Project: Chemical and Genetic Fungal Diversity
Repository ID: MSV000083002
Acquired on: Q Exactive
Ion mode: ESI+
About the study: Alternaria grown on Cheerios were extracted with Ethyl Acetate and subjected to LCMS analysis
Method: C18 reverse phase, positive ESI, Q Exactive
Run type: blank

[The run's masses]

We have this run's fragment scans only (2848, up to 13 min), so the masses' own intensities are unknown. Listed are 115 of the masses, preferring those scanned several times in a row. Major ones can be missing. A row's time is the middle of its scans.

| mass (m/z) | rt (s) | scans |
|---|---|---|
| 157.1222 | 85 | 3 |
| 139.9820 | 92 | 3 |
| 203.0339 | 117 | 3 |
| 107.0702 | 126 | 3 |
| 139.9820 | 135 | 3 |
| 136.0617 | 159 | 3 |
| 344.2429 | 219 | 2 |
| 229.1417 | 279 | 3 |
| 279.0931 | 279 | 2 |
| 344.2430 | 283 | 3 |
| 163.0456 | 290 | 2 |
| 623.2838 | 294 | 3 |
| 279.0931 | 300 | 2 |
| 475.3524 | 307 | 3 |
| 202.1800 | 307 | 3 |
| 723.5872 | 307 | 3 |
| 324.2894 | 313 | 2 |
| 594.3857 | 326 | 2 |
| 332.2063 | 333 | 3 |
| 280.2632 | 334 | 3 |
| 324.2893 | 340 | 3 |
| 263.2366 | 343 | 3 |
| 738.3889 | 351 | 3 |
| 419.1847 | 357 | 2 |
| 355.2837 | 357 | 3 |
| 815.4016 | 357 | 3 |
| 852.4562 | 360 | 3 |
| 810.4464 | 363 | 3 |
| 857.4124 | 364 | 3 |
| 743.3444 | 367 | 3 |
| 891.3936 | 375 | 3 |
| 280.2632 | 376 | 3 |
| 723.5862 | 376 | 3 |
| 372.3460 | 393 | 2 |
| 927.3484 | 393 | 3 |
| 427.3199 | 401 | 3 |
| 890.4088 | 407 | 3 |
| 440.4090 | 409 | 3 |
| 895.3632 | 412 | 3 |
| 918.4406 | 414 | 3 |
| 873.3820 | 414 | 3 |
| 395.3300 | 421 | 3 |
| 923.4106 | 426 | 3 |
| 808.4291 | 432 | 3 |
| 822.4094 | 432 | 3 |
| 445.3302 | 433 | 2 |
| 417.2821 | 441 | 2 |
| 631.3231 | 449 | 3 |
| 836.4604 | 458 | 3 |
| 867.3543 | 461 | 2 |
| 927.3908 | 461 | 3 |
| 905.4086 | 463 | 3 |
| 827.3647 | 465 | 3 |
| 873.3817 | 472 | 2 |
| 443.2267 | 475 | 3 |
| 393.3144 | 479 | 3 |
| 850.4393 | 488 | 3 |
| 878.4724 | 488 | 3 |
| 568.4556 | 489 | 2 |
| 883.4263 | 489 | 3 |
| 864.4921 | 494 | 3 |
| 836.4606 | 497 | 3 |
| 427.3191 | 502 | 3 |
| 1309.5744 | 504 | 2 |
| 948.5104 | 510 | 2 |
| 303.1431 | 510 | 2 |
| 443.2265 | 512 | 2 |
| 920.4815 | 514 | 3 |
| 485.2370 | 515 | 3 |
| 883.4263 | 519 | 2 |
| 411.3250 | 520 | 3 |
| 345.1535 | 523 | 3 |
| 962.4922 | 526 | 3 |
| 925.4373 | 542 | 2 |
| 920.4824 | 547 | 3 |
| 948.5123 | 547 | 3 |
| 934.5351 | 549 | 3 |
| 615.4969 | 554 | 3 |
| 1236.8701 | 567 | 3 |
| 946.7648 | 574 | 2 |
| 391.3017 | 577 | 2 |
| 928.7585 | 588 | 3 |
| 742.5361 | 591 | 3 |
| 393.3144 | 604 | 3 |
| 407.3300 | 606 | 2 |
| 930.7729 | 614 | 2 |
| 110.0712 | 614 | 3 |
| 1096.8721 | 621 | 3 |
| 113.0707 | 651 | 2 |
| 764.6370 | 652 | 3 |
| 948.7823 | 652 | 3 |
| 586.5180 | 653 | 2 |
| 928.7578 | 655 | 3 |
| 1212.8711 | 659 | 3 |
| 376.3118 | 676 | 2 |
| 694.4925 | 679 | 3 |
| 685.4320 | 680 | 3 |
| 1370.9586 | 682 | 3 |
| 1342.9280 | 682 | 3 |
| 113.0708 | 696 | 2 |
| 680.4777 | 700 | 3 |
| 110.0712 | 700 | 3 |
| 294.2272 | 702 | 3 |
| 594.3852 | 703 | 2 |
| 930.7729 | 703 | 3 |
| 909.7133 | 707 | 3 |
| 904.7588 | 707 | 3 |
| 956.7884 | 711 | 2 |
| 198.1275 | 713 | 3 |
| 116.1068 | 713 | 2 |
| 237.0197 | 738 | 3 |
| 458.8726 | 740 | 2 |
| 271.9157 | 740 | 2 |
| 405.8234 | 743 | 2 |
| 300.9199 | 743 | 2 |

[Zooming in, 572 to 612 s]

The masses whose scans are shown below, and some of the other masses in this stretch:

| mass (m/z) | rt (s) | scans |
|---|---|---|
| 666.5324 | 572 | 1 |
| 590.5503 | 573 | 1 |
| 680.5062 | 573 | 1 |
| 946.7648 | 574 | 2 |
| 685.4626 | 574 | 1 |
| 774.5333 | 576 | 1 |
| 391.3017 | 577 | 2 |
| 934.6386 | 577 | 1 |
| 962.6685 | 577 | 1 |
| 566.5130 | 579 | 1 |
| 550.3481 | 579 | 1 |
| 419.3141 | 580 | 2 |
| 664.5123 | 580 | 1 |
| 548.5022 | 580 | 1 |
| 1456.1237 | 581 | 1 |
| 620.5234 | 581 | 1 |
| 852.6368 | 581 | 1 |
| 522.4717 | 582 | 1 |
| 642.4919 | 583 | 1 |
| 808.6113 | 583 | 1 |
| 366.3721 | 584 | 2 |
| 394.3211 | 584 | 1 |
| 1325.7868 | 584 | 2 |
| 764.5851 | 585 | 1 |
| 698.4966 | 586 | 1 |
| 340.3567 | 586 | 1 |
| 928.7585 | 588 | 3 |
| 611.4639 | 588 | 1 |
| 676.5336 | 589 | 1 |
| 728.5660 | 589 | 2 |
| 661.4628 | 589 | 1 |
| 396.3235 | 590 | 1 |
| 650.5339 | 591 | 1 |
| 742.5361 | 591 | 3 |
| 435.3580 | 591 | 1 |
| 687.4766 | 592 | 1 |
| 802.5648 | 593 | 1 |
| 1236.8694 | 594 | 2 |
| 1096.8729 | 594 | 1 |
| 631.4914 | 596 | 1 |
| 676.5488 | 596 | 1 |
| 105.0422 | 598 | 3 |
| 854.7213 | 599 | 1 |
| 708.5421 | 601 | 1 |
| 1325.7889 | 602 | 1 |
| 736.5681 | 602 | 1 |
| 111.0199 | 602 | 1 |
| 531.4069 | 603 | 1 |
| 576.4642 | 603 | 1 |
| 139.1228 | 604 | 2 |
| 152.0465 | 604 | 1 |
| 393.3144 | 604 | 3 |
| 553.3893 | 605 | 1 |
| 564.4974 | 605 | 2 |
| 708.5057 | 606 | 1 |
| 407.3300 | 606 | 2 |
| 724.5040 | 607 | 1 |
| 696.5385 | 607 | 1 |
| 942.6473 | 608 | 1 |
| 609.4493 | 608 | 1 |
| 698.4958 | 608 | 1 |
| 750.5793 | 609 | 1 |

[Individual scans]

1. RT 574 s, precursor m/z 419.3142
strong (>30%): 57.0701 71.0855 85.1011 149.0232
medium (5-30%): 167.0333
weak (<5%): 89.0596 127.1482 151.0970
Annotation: Peaks explained: 149.0232 C8H5O3+, 71.0855 C5H11+. Ion formula C26H43O4+; adduct and structure open. Likely class: Benzene and substituted derivatives.

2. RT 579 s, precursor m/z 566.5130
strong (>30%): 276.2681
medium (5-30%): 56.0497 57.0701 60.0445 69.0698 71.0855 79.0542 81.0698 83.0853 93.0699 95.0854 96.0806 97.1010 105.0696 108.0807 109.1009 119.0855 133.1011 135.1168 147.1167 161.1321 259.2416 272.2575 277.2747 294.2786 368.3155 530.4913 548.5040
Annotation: Mass differences fit H2O to 548.5040, 2 H2O to 530.4913. Fragments: 548.5040 C35H66NO3+, 276.2681 C19H34N+, 259.2416 C19H31+, 69.0698 C5H9+. Likely the lipid Cer 35:2;O3 (C35H67NO4, [M+H]+).

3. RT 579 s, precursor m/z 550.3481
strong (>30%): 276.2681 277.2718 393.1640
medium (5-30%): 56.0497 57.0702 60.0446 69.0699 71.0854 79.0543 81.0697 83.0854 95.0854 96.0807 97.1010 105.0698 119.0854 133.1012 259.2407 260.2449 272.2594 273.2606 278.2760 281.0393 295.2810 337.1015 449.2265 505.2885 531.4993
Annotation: Tentative composition C27H53NO8P+. This spectrum alone may not be enough to confirm it.

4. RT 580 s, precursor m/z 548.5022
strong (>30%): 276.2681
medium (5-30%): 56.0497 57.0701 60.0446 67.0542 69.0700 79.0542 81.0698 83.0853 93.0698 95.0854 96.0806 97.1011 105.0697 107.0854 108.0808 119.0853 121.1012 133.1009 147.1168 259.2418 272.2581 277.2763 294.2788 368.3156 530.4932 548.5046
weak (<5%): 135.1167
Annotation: Comes out with scan 2, and together they fit one molecule, C35H67NO4, as [M+H]+ there and [M+H-H2O]+ here. So this ion is probably C35H66NO3+.

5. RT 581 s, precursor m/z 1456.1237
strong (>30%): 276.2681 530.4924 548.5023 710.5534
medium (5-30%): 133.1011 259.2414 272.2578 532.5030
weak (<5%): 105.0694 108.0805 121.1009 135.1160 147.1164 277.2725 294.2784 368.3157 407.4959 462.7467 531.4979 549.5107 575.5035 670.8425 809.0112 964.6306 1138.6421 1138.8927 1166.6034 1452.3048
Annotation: Tentative composition C82H155N2O18+. Another ion of the same compound would help confirm this.

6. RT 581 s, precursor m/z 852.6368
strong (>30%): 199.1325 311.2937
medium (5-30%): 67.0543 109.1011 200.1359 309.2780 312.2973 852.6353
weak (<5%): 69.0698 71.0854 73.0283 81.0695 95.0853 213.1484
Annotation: Fragments with one fitting formula: 109.1011 C8H13+, 67.0543 C5H7+. Formula: undetermined. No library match.

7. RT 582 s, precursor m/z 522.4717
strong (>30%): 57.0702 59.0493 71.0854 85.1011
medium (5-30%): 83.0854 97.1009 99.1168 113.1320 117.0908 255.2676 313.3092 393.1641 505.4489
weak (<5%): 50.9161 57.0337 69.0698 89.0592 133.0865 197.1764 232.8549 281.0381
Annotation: Peaks explained: 71.0854 C5H11+, 57.0702 C4H9+. C29H64NO6+; most likely C29H60O6 as [M+NH4]+. No structure assigned. Likely class: Organooxygen compounds.
Possible structures for C29H60O6 [M+NH4]+ (probability):
CCCCCCCCCCCCCCOCC(C)OCC(C)OCC(C)OCC(C)OCC(C)O (in silico), p=15%
not listed, p=85%

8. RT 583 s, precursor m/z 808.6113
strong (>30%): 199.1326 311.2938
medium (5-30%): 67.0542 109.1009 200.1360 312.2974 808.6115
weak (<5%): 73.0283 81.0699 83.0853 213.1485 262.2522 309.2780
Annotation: Assigned ions: 311.2938 C20H39O2+, 199.1326 C11H19O3+. C43H86NO12+; most likely C43H82O12 as [M+NH4]+. No structure assigned.
Possible structures for C43H82O12 [M+NH4]+ (probability):
CCCCCCCCCCCCCCCCCC(=O)OCCOCCOCCOCCOCCOCCOCCOCCOC(=O)CCCCCCCC=O (in silico), p=21%
not listed, p=79%

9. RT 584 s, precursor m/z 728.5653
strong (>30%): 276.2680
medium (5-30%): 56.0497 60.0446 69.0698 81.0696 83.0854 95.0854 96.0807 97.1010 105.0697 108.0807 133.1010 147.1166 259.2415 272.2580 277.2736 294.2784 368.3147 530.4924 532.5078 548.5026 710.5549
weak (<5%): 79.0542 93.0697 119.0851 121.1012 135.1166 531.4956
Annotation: Fragment formulas: 530.4924 C35H64NO2+, 276.2680 C19H34N+. Lipid HexCer 35:2;O3 (C41H77NO9, [M+H]+); chains and positions are not fixed.

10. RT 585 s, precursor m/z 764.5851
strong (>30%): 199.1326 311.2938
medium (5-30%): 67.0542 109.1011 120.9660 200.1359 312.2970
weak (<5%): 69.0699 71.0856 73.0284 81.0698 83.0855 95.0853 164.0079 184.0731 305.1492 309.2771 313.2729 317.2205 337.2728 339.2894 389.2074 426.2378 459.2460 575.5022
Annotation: Fragments with one fitting formula: 109.1011 C8H13+, 67.0542 C5H7+. Formula: undetermined. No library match.

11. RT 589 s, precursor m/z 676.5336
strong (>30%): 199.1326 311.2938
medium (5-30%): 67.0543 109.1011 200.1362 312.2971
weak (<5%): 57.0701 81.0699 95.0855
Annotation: Fragments with one fitting formula: 109.1011 C8H13+, 67.0543 C5H7+. Formula: undetermined. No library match.

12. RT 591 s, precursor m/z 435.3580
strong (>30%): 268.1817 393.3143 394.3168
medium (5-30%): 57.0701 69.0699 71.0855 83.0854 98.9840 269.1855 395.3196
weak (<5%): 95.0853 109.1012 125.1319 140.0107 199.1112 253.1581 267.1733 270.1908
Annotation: Tentative composition C24H52O4P+. This spectrum alone may not be enough to confirm it.

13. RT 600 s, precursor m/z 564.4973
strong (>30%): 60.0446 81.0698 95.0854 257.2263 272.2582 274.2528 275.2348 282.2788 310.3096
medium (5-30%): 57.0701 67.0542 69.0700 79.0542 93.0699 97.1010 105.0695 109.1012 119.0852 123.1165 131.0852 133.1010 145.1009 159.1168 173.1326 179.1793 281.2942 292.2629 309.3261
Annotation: Fragment formulas: 274.2528 C19H32N+, 257.2263 C19H29+, 81.0698 C6H9+. Likely the lipid Cer 35:3;O3 (C35H65NO4, [M+H]+).

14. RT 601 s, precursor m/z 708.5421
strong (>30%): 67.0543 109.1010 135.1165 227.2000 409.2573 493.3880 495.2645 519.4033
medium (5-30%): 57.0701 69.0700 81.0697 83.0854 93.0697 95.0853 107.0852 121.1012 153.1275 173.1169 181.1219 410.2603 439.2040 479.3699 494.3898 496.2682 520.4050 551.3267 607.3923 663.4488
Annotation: Fragments: 519.4033 C32H55O5+, 493.3880 C30H53O5+, 409.2573 C23H37O6+, 227.2000 C14H27O2+. Tentative composition C41H74NO8+.

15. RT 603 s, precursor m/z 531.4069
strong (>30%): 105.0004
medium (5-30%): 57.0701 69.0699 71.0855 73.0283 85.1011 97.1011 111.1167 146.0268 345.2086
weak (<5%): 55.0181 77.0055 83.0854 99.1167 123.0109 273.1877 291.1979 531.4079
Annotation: Fragments: 105.0004 C3H5O2S+, 71.0855 C5H11+. C30H58O5S, [M+H]+: CCCCCCCCCCCCOC(=O)CCSCCC(=O)OCCCCCCC(O)CCCCC or an isomer (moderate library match). Branching and double-bond position are not determined by this spectrum. (Carboxylic acids and derivatives)

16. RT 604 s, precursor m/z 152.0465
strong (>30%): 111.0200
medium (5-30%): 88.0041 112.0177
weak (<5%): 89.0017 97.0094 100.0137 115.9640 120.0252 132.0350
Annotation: Tentative formulas, best first: C4H11NO3P+ 0.12. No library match.

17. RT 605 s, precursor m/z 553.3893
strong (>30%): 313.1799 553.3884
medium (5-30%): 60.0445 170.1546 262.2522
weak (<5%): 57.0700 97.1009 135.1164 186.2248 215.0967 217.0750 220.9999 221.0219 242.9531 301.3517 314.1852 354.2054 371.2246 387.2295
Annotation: Elutes with scan 15, and together they fit one molecule, C30H58O5S, as [M+H]+ there and [M+Na]+ here. That would make the ion C30H58NaO5S+.
Possible structures for C30H58O5S [M+Na]+ (probability):
Didodecyl 3,3'-sulphinylbispropionate, CCCCCCCCCCCCOC(=O)CC[S+]([O-])CCC(=O)OCCCCCCCCCCCC, p=24%
not listed, p=76%

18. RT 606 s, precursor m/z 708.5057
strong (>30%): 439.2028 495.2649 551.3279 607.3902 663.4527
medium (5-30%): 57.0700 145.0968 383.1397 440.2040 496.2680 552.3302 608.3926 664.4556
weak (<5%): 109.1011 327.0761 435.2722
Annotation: Fragments with one fitting formula: 145.0968 C6H13N2O2+, 57.0700 C4H9+. Formula: undetermined. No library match.

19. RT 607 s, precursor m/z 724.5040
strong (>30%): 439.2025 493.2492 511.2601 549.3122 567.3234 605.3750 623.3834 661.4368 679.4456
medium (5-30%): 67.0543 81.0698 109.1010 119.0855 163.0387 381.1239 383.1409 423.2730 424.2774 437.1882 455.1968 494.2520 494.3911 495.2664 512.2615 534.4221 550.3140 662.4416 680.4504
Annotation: Mass differences fit C2H7N to 679.4456. Fragments with one fitting formula: 119.0855 C9H11+, 109.1010 C8H13+, 81.0698 C6H9+, 67.0543 C5H7+. Formula: undetermined. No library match.

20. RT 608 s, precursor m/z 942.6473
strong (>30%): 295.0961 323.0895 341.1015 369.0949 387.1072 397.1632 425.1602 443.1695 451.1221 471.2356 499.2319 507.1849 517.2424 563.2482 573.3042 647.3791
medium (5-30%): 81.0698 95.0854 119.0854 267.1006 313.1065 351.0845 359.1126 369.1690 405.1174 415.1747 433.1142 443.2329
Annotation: Fragments with one fitting formula: 119.0854 C9H11+, 95.0854 C7H11+, 81.0698 C6H9+. Formula: undetermined. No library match.

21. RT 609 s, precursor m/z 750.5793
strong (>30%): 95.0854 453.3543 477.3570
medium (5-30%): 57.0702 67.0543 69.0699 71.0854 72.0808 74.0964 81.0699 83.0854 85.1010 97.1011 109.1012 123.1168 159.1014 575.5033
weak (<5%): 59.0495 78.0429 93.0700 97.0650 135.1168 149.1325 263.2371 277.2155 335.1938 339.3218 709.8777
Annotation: Fragments with one fitting formula: 109.1012 C8H13+, 95.0854 C7H11+, 81.0699 C6H9+, 72.0808 C4H10N+, 67.0543 C5H7+. Formula: undetermined. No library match.

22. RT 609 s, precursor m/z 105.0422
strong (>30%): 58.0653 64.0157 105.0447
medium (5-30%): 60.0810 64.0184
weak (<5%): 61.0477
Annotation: Assigned product ions: 64.0184 C4H2N+, 64.0157 C2H3NNa+. Tentative composition C4H6N2Na+.

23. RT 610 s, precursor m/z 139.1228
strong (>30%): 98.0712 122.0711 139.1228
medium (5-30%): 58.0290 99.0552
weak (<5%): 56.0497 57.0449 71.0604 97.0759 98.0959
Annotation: Tentative composition C8H15N2+. This spectrum alone may not be enough to confirm it. Much of the strong signal is not assigned to this ion.

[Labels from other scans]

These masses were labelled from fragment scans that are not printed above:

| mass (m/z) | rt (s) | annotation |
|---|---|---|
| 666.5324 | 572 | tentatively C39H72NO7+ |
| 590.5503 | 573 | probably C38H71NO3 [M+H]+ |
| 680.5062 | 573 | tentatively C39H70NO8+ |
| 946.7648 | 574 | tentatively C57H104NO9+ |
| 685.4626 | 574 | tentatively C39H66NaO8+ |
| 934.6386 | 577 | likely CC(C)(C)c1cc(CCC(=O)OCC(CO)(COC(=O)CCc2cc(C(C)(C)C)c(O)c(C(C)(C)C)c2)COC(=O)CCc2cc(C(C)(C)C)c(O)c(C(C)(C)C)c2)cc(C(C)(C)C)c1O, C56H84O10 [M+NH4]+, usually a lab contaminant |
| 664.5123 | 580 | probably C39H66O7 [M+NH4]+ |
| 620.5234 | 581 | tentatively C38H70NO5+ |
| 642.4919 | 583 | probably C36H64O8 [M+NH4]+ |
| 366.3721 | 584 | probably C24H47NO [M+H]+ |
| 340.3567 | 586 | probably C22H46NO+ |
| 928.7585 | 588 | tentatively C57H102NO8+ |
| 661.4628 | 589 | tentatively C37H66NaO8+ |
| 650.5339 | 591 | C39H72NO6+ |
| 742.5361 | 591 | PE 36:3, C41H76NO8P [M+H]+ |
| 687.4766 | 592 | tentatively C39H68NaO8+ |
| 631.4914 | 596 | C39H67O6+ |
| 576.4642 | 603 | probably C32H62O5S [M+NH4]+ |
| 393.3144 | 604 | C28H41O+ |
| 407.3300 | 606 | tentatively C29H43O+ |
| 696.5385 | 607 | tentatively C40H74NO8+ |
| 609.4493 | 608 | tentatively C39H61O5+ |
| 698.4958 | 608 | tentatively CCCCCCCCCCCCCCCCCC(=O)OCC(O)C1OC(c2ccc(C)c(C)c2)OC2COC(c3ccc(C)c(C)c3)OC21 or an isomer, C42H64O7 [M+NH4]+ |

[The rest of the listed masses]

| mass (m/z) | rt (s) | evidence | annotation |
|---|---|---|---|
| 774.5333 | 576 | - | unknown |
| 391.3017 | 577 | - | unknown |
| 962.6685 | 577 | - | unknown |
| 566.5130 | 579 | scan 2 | likely Cer 35:2;O3, C35H67NO4 [M+H]+ |
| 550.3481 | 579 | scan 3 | tentatively C27H53NO8P+ |
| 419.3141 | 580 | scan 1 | C26H43O4+ |
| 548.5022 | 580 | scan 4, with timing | probably [M+H-H2O]+ of the molecule that gives 566.5130 (likely Cer 35:2;O3) |
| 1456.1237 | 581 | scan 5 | tentatively C82H155N2O18+ |
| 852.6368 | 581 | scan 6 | unknown |
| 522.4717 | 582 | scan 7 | probably C29H60O6 [M+NH4]+ |
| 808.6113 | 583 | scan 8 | probably C43H82O12 [M+NH4]+ |
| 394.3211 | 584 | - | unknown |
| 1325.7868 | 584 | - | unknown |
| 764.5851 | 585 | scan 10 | unknown |
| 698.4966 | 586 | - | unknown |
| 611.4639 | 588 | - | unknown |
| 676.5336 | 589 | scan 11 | unknown |
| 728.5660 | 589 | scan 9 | HexCer 35:2;O3, C41H77NO9 [M+H]+ |
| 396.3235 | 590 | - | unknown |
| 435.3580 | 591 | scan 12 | tentatively C24H52O4P+ |
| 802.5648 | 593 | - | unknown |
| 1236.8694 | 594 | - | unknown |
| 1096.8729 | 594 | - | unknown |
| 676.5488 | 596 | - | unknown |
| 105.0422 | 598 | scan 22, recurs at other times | tentatively C4H6N2Na+ (perhaps background, or a peak's tail) |
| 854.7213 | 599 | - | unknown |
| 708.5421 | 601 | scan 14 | tentatively C41H74NO8+ |
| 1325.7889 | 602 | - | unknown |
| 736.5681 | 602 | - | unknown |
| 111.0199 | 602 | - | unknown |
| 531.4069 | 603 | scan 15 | tentatively CCCCCCCCCCCCOC(=O)CCSCCC(=O)OCCCCCCC(O)CCCCC or an isomer, C30H58O5S [M+H]+, usually a lab contaminant |
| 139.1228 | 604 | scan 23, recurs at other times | tentatively C8H15N2+ (the spectrum may be mixed) (perhaps background, or a peak's tail) |
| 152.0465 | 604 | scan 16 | unknown |
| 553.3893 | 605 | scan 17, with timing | probably [M+Na]+ of the molecule that gives 531.4069 (tentatively CCCCCCCCCCCCOC(=O)CCSCCC(=O)OCCCCCCC(O)CCCCC or an isomer), usually a lab contaminant |
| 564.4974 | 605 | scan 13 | likely Cer 35:3;O3, C35H65NO4 [M+H]+ |
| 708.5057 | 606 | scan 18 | unknown |
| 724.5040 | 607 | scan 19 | unknown |
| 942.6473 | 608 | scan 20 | unknown |
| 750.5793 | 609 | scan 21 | unknown |

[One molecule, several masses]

- At 579 s, 2 masses probably come from one molecule, likely Cer 35:2;O3 (C35H67NO4): 566.5130 [M+H]+ and 548.5022 [M+H-H2O]+.
- At 603 s, 2 masses probably come from one molecule, tentatively CCCCCCCCCCCCOC(=O)CCSCCC(=O)OCCCCCCC(O)CCCCC or an isomer (C30H58O5S), usually a lab contaminant: 531.4069 [M+H]+ and 553.3893 [M+Na]+.